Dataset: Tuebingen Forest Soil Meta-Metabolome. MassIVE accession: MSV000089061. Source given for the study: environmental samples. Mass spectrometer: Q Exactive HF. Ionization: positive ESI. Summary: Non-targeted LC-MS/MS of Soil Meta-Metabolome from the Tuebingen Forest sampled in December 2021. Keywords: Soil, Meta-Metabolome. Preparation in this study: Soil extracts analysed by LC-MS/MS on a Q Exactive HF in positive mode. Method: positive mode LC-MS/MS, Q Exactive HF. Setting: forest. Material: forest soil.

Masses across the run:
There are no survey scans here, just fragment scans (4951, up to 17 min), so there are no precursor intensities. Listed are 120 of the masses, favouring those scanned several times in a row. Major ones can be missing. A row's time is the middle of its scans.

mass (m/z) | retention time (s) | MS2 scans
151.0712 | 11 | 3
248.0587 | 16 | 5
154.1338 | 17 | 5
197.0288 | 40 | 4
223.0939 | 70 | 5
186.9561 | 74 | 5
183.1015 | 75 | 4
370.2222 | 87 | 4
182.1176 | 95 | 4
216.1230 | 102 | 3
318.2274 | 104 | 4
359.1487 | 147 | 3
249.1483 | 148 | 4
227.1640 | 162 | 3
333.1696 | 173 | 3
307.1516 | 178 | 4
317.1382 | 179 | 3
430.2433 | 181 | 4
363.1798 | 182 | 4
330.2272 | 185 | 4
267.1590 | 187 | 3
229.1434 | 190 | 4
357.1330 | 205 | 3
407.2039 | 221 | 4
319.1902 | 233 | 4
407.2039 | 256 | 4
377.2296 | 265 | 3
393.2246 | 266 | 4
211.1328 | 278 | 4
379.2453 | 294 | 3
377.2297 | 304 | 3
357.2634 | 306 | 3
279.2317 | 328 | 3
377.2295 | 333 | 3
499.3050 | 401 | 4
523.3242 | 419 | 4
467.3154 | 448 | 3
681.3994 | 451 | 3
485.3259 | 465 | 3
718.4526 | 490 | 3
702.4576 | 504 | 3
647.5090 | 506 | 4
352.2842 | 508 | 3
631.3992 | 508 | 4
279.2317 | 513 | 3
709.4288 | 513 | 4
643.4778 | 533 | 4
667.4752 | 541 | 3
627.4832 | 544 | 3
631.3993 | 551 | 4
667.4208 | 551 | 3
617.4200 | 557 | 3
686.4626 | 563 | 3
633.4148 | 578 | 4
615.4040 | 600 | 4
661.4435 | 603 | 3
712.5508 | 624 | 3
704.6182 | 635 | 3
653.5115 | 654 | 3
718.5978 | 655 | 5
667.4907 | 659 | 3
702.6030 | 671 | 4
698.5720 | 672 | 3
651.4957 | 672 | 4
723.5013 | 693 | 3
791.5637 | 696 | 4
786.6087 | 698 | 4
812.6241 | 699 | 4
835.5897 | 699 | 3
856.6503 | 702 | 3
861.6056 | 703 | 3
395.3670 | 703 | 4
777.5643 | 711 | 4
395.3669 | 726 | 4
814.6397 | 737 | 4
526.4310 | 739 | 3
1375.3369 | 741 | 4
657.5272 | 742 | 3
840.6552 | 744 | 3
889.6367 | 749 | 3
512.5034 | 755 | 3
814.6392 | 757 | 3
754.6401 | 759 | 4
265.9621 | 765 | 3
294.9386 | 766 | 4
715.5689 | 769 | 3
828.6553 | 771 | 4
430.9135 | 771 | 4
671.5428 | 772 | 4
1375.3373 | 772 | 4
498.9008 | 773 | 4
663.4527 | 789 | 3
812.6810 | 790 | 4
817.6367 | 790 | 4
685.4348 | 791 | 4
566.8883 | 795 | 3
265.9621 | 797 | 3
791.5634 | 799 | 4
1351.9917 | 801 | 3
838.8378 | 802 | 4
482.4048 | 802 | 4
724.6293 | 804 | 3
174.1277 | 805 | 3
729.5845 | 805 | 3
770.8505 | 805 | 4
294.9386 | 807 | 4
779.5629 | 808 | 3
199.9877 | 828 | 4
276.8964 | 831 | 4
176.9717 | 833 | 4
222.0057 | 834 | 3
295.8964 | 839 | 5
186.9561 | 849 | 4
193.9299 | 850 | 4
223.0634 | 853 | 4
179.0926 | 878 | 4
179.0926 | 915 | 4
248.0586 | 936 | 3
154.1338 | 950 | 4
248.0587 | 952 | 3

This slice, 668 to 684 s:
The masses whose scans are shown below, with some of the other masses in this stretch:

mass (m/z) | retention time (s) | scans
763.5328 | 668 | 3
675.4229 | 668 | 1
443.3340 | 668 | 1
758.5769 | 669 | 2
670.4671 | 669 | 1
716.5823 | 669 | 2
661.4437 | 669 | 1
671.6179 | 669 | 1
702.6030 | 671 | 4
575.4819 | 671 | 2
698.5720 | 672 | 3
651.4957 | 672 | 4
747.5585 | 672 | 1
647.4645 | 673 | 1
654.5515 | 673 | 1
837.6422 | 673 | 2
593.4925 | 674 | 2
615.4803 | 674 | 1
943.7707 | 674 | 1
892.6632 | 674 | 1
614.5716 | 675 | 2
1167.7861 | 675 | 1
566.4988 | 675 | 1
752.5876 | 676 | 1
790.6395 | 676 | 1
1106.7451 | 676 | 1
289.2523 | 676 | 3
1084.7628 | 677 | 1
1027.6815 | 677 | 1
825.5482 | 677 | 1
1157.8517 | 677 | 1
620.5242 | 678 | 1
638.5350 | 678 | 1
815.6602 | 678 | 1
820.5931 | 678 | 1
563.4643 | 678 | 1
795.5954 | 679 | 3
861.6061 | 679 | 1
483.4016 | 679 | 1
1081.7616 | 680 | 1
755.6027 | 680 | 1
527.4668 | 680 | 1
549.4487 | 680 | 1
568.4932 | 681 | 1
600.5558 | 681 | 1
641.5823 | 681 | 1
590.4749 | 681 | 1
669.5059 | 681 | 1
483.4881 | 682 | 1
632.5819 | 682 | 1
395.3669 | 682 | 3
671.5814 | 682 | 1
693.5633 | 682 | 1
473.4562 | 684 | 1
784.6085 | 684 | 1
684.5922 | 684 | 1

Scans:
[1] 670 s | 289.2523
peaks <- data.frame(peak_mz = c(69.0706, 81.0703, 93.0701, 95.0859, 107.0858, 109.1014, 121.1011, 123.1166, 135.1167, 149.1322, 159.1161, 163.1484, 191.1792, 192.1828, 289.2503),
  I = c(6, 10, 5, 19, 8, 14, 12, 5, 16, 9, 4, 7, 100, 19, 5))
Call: Fragments: 191.1792 C14H23+, 109.1014 C8H13+, 95.0859 C7H11+. The ion is C20H33O+.

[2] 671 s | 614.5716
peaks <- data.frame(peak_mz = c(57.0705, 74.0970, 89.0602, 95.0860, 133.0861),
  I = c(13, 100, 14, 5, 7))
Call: Ion formula probably C37H76NO5+. This spectrum alone may not be enough to confirm it.

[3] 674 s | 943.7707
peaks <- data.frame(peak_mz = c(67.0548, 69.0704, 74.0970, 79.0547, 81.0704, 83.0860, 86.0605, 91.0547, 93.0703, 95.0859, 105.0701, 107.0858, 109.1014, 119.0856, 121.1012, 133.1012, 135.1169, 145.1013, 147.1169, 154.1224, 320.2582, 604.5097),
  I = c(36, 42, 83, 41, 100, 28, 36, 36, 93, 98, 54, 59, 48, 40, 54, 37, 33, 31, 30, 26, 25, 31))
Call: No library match. No formula scored well. Fragments with one fitting formula: 107.0858 C8H11+, 95.0859 C7H11+, 93.0703 C7H9+, 81.0704 C6H9+, 74.0970 C4H12N+.

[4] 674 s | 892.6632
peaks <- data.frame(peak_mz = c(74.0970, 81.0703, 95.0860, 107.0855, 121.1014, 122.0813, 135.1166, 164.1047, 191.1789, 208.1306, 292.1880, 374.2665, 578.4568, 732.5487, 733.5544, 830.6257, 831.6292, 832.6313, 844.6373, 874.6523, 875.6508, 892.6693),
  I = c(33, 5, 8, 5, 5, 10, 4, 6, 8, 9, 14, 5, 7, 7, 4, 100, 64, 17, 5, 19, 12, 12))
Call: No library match. No formula scored well. Fragments with one fitting formula: 122.0813 C4H12NO3+, 95.0860 C7H11+, 81.0703 C6H9+, 74.0970 C4H12N+.

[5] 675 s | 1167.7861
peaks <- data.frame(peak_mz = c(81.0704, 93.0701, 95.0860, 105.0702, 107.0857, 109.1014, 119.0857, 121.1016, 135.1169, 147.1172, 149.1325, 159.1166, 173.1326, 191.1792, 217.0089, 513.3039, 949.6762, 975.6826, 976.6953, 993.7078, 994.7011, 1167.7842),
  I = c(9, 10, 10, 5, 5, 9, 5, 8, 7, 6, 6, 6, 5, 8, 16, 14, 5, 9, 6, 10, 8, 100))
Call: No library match. No formula scored well. Fragments with one fitting formula: 149.1325 C11H17+, 109.1014 C8H13+, 95.0860 C7H11+, 93.0701 C7H9+, 81.0704 C6H9+.

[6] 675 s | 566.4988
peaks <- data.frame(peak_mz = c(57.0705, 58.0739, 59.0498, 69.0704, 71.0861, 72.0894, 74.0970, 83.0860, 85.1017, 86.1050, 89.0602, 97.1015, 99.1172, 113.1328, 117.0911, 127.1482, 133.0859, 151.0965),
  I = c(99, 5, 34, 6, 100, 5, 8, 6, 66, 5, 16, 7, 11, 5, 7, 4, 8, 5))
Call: Assigned product ions: 85.1017 C6H13+, 71.0861 C5H11+, 59.0498 C3H7O+, 57.0705 C4H9+. C31H68NO7+; most likely C31H64O7 as [M+NH4]+. No structure assigned.
Possible structures for C31H64O7 [M+NH4]+ (probability):
11% CCCCCCCCCCCCCCCOCC(C)OCC(C)OCC(C)OCC(C)OCCOCCO
7% CCCCCCCCCCCCCCCCOCC(C)OCC(C)OCC(C)OCCOCCOCCO (in silico)
5% CCCCCCCCCCCCCOCC(C)OCC(C)OCC(C)OCC(C)OCC(C)OCC(C)O (in silico)
77% not listed

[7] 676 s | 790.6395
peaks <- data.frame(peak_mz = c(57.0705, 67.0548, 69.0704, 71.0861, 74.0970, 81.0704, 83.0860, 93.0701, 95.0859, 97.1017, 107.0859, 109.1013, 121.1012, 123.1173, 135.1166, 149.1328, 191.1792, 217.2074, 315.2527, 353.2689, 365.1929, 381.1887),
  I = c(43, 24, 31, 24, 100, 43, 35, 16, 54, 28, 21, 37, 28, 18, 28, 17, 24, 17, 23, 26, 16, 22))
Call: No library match. No formula scored well. Fragments with one fitting formula: 109.1013 C8H13+, 95.0859 C7H11+, 83.0860 C6H11+, 81.0704 C6H9+, 74.0970 C4H12N+.

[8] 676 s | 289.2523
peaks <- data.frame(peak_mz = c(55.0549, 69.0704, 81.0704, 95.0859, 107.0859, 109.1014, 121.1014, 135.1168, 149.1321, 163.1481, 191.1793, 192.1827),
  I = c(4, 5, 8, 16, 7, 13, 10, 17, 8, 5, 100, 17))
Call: Assigned ions: 191.1793 C14H23+, 95.0859 C7H11+. The ion is C20H33O+.

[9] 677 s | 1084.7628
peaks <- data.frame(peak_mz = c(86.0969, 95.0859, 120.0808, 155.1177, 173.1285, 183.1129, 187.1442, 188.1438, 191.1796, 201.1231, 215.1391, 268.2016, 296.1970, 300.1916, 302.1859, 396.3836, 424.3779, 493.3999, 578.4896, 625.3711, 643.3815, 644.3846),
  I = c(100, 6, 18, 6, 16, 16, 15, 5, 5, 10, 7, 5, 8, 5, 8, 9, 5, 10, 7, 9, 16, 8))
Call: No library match. No formula scored well. Fragments with one fitting formula: 155.1177 C8H15N2O+, 120.0808 C8H10N+, 95.0859 C7H11+, 86.0969 C5H12N+.

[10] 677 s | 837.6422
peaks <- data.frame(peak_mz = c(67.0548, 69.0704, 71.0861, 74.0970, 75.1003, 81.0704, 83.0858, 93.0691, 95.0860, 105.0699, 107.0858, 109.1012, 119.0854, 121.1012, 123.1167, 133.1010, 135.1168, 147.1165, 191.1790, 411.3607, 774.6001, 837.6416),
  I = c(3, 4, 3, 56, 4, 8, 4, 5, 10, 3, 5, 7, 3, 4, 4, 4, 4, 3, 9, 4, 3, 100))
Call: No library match. No formula scored well. Fragments with one fitting formula: 109.1012 C8H13+, 107.0858 C8H11+, 95.0860 C7H11+, 81.0704 C6H9+, 69.0704 C5H9+.

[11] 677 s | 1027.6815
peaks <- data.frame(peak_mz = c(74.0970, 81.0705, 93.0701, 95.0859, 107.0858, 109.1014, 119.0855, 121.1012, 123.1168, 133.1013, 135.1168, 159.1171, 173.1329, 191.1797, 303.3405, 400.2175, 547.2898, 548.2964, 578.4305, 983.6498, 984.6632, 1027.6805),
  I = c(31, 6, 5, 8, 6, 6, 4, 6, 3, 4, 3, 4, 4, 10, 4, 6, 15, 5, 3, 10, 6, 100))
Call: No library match. No formula scored well. Fragments with one fitting formula: 109.1014 C8H13+, 107.0858 C8H11+, 95.0859 C7H11+, 93.0701 C7H9+, 74.0970 C4H12N+.

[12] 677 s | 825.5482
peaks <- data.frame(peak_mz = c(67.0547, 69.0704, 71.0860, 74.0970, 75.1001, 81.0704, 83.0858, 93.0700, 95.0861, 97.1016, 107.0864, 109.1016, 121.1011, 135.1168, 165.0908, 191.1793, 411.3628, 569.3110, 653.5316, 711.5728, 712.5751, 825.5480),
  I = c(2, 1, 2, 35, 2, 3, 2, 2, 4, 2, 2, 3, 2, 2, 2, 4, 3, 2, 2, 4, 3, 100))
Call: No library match. No formula scored well. Fragments with one fitting formula: 109.1016 C8H13+, 95.0861 C7H11+, 81.0704 C6H9+.

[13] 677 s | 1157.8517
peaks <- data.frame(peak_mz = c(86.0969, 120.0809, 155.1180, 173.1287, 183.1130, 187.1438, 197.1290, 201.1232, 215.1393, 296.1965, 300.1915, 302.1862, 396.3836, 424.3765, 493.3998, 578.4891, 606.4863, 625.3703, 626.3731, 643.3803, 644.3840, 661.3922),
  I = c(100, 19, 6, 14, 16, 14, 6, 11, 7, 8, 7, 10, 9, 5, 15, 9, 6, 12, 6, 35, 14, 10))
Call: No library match. No formula scored well. Fragments with one fitting formula: 155.1180 C8H15N2O+, 120.0809 C8H10N+, 86.0969 C5H12N+.

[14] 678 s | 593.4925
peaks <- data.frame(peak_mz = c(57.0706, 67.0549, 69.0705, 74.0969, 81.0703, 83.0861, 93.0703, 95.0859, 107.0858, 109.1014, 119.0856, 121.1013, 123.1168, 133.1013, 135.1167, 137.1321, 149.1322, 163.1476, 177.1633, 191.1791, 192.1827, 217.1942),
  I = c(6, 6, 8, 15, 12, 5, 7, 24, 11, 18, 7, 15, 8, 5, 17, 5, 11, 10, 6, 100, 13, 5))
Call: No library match. No formula scored well. Fragments with one fitting formula: 109.1014 C8H13+, 107.0858 C8H11+, 95.0859 C7H11+, 81.0703 C6H9+, 74.0969 C4H12N+.

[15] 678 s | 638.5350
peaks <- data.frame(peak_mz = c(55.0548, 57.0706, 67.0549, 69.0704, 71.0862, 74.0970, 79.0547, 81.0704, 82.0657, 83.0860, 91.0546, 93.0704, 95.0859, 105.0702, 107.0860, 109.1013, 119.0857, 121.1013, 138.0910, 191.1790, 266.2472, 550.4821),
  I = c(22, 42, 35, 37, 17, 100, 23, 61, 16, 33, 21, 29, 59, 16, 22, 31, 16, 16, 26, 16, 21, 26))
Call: Ion formula probably C38H72NO6+.

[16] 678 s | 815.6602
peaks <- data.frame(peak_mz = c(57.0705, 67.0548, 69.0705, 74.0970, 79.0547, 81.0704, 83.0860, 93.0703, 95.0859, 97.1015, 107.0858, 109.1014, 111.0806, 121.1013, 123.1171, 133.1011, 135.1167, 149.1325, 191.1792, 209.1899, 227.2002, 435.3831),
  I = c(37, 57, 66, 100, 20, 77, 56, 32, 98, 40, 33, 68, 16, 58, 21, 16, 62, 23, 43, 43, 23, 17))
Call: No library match. No formula scored well. Fragments with one fitting formula: 109.1014 C8H13+, 95.0859 C7H11+, 83.0860 C6H11+, 81.0704 C6H9+, 74.0970 C4H12N+.

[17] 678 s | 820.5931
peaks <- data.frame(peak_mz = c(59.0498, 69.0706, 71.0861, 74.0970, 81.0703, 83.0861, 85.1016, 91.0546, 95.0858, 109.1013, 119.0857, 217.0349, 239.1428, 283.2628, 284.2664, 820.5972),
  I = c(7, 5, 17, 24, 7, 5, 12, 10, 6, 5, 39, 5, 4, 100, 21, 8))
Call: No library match. No formula scored well. Fragments with one fitting formula: 119.0857 C9H11+, 95.0858 C7H11+, 91.0546 C7H7+, 85.1016 C6H13+, 81.0703 C6H9+.

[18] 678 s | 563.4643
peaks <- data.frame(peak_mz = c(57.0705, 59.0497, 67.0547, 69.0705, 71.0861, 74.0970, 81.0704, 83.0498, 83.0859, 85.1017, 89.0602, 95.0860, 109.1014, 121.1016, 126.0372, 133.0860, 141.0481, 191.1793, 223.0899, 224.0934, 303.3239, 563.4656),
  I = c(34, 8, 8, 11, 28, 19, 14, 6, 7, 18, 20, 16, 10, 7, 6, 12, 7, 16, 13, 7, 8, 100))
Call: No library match. No formula scored well. Fragments with one fitting formula: 95.0860 C7H11+, 89.0602 C4H9O2+, 85.1017 C6H13+, 81.0704 C6H9+, 71.0861 C5H11+.

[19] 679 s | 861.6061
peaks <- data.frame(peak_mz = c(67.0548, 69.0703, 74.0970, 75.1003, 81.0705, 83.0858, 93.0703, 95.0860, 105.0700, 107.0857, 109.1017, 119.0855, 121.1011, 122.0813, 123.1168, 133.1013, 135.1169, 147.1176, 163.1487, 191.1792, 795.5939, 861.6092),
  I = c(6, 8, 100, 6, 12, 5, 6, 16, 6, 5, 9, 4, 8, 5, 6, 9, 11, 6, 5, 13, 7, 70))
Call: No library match. No formula scored well. Fragments with one fitting formula: 109.1017 C8H13+, 105.0700 C8H9+, 95.0860 C7H11+, 74.0970 C4H12N+, 69.0703 C5H9+.

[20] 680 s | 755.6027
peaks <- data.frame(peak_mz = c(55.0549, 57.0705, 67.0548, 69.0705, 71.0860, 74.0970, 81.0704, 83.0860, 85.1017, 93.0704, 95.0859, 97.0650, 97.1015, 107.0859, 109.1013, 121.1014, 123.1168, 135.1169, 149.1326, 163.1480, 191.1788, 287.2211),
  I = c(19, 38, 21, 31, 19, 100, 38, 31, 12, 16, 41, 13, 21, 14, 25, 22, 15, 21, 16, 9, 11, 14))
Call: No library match. No formula scored well. Fragments with one fitting formula: 109.1013 C8H13+, 95.0859 C7H11+, 83.0860 C6H11+, 81.0704 C6H9+, 74.0970 C4H12N+.

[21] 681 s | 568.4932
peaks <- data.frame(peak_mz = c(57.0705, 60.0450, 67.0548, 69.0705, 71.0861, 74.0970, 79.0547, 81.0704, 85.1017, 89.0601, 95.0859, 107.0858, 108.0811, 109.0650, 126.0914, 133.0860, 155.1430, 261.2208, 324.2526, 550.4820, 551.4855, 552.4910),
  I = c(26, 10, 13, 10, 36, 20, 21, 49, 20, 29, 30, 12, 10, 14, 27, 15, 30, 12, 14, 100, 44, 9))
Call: Peaks explained: 155.1430 C10H19O+, 95.0859 C7H11+, 81.0704 C6H9+, 71.0861 C5H11+. Ion formula probably C34H66NO5+.

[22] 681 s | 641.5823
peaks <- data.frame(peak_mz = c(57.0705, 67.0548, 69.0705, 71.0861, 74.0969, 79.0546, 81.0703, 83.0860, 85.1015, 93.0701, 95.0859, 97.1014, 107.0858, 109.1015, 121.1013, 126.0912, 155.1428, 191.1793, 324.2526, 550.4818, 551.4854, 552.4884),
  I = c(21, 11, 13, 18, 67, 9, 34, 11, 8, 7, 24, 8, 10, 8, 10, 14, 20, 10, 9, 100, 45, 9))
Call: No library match. No formula scored well. Fragments with one fitting formula: 155.1428 C10H19O+, 95.0859 C7H11+, 81.0703 C6H9+, 74.0969 C4H12N+, 71.0861 C5H11+.

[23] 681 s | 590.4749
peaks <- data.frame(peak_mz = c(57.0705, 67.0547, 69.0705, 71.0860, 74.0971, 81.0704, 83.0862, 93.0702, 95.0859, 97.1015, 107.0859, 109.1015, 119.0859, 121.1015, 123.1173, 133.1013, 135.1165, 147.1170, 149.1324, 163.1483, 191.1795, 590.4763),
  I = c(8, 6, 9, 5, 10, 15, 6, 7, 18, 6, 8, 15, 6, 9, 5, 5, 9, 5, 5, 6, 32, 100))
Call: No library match. No formula scored well. Fragments with one fitting formula: 109.1015 C8H13+, 107.0859 C8H11+, 95.0859 C7H11+, 93.0702 C7H9+, 81.0704 C6H9+.

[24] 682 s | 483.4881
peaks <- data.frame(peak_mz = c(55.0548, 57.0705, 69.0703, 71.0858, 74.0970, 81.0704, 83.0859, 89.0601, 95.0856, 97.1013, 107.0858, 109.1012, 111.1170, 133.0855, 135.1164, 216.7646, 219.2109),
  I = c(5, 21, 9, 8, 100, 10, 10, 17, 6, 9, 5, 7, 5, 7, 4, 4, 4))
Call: Fragment formulas: 83.0859 C6H11+, 81.0704 C6H9+, 74.0970 C4H12N+, 57.0705 C4H9+. Ion formula probably C30H63N2O2+.

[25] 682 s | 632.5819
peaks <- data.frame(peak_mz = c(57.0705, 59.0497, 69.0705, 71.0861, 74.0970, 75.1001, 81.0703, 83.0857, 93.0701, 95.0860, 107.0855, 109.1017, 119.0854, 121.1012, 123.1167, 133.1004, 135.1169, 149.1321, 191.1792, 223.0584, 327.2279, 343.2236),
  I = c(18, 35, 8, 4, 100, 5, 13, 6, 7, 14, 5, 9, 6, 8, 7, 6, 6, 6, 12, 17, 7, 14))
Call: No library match. No formula scored well. Fragments with one fitting formula: 109.1017 C8H13+, 95.0860 C7H11+, 93.0701 C7H9+, 81.0703 C6H9+, 74.0970 C4H12N+.

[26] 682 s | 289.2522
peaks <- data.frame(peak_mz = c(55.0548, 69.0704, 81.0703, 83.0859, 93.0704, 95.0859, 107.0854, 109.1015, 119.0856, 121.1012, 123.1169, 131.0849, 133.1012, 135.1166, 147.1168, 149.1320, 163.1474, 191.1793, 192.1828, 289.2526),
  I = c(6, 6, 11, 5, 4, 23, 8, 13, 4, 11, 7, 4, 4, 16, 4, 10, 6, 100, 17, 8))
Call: Fragment formulas: 191.1793 C14H23+, 95.0859 C7H11+. The ion is C20H33O+.

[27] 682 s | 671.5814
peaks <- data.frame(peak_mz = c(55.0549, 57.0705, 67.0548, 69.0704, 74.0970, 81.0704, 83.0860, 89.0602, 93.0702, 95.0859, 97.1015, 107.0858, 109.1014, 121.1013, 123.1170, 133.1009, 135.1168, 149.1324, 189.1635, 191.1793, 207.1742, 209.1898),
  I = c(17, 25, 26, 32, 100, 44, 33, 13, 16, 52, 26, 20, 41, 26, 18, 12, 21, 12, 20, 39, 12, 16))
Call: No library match. No formula scored well. Fragments with one fitting formula: 109.1014 C8H13+, 95.0859 C7H11+, 83.0860 C6H11+, 81.0704 C6H9+, 74.0970 C4H12N+.

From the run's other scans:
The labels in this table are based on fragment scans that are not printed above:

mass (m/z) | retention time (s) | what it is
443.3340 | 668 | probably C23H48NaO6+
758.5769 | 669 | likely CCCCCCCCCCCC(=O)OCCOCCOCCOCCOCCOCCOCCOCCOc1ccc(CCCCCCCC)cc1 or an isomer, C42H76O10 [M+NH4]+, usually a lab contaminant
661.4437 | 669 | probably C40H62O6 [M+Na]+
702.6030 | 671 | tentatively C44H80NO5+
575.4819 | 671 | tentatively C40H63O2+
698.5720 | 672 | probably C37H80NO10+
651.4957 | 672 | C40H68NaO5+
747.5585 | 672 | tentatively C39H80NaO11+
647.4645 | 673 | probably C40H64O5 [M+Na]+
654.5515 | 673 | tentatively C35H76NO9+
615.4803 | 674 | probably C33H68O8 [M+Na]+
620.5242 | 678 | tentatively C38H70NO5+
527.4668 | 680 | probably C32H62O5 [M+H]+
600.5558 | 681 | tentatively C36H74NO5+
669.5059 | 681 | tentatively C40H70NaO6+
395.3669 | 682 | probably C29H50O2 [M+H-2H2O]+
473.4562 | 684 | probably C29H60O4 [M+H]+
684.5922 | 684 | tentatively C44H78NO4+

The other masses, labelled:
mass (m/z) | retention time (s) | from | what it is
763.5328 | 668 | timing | probably [M+Na]+ of the molecule that gives 758.5769 (C42H76O10), usually a lab contaminant
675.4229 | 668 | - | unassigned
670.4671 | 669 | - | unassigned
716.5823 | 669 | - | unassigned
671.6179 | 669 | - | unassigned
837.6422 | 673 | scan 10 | unassigned
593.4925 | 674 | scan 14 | unassigned
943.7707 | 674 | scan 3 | unassigned
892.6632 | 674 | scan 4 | unassigned
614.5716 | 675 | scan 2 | tentatively C37H76NO5+
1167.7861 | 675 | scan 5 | unassigned
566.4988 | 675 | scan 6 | probably C31H64O7 [M+NH4]+
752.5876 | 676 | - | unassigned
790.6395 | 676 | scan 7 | unassigned
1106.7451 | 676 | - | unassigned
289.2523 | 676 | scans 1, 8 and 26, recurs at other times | C20H33O+ (perhaps background, or a peak's tail)
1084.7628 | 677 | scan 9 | unassigned
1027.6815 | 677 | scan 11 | unassigned
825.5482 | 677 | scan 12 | unassigned
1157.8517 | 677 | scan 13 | unassigned
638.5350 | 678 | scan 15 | tentatively C38H72NO6+
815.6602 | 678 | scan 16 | unassigned
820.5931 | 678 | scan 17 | unassigned
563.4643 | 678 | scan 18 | unassigned
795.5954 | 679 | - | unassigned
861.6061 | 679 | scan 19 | unassigned
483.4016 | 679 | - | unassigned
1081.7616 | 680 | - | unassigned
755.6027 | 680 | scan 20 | unassigned
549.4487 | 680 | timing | probably [M+Na]+ of the molecule that gives 527.4668 (C32H62O5)
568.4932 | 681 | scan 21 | tentatively C34H66NO5+
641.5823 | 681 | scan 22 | unassigned
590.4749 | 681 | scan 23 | unassigned
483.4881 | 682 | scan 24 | tentatively C30H63N2O2+
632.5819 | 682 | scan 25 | unassigned
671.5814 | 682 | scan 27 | unassigned
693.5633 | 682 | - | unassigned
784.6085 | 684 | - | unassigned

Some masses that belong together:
- At 669 s, 2 masses probably come from one molecule, likely CCCCCCCCCCCC(=O)OCCOCCOCCOCCOCCOCCOCCOCCOc1ccc(CCCCCCCC)cc1 or an isomer (C42H76O10), usually a lab contaminant: 758.5769 [M+NH4]+ and 763.5328 [M+Na]+.
- At 680 s, 2 masses probably come from one molecule, C32H62O5: 527.4668 [M+H]+ and 549.4487 [M+Na]+.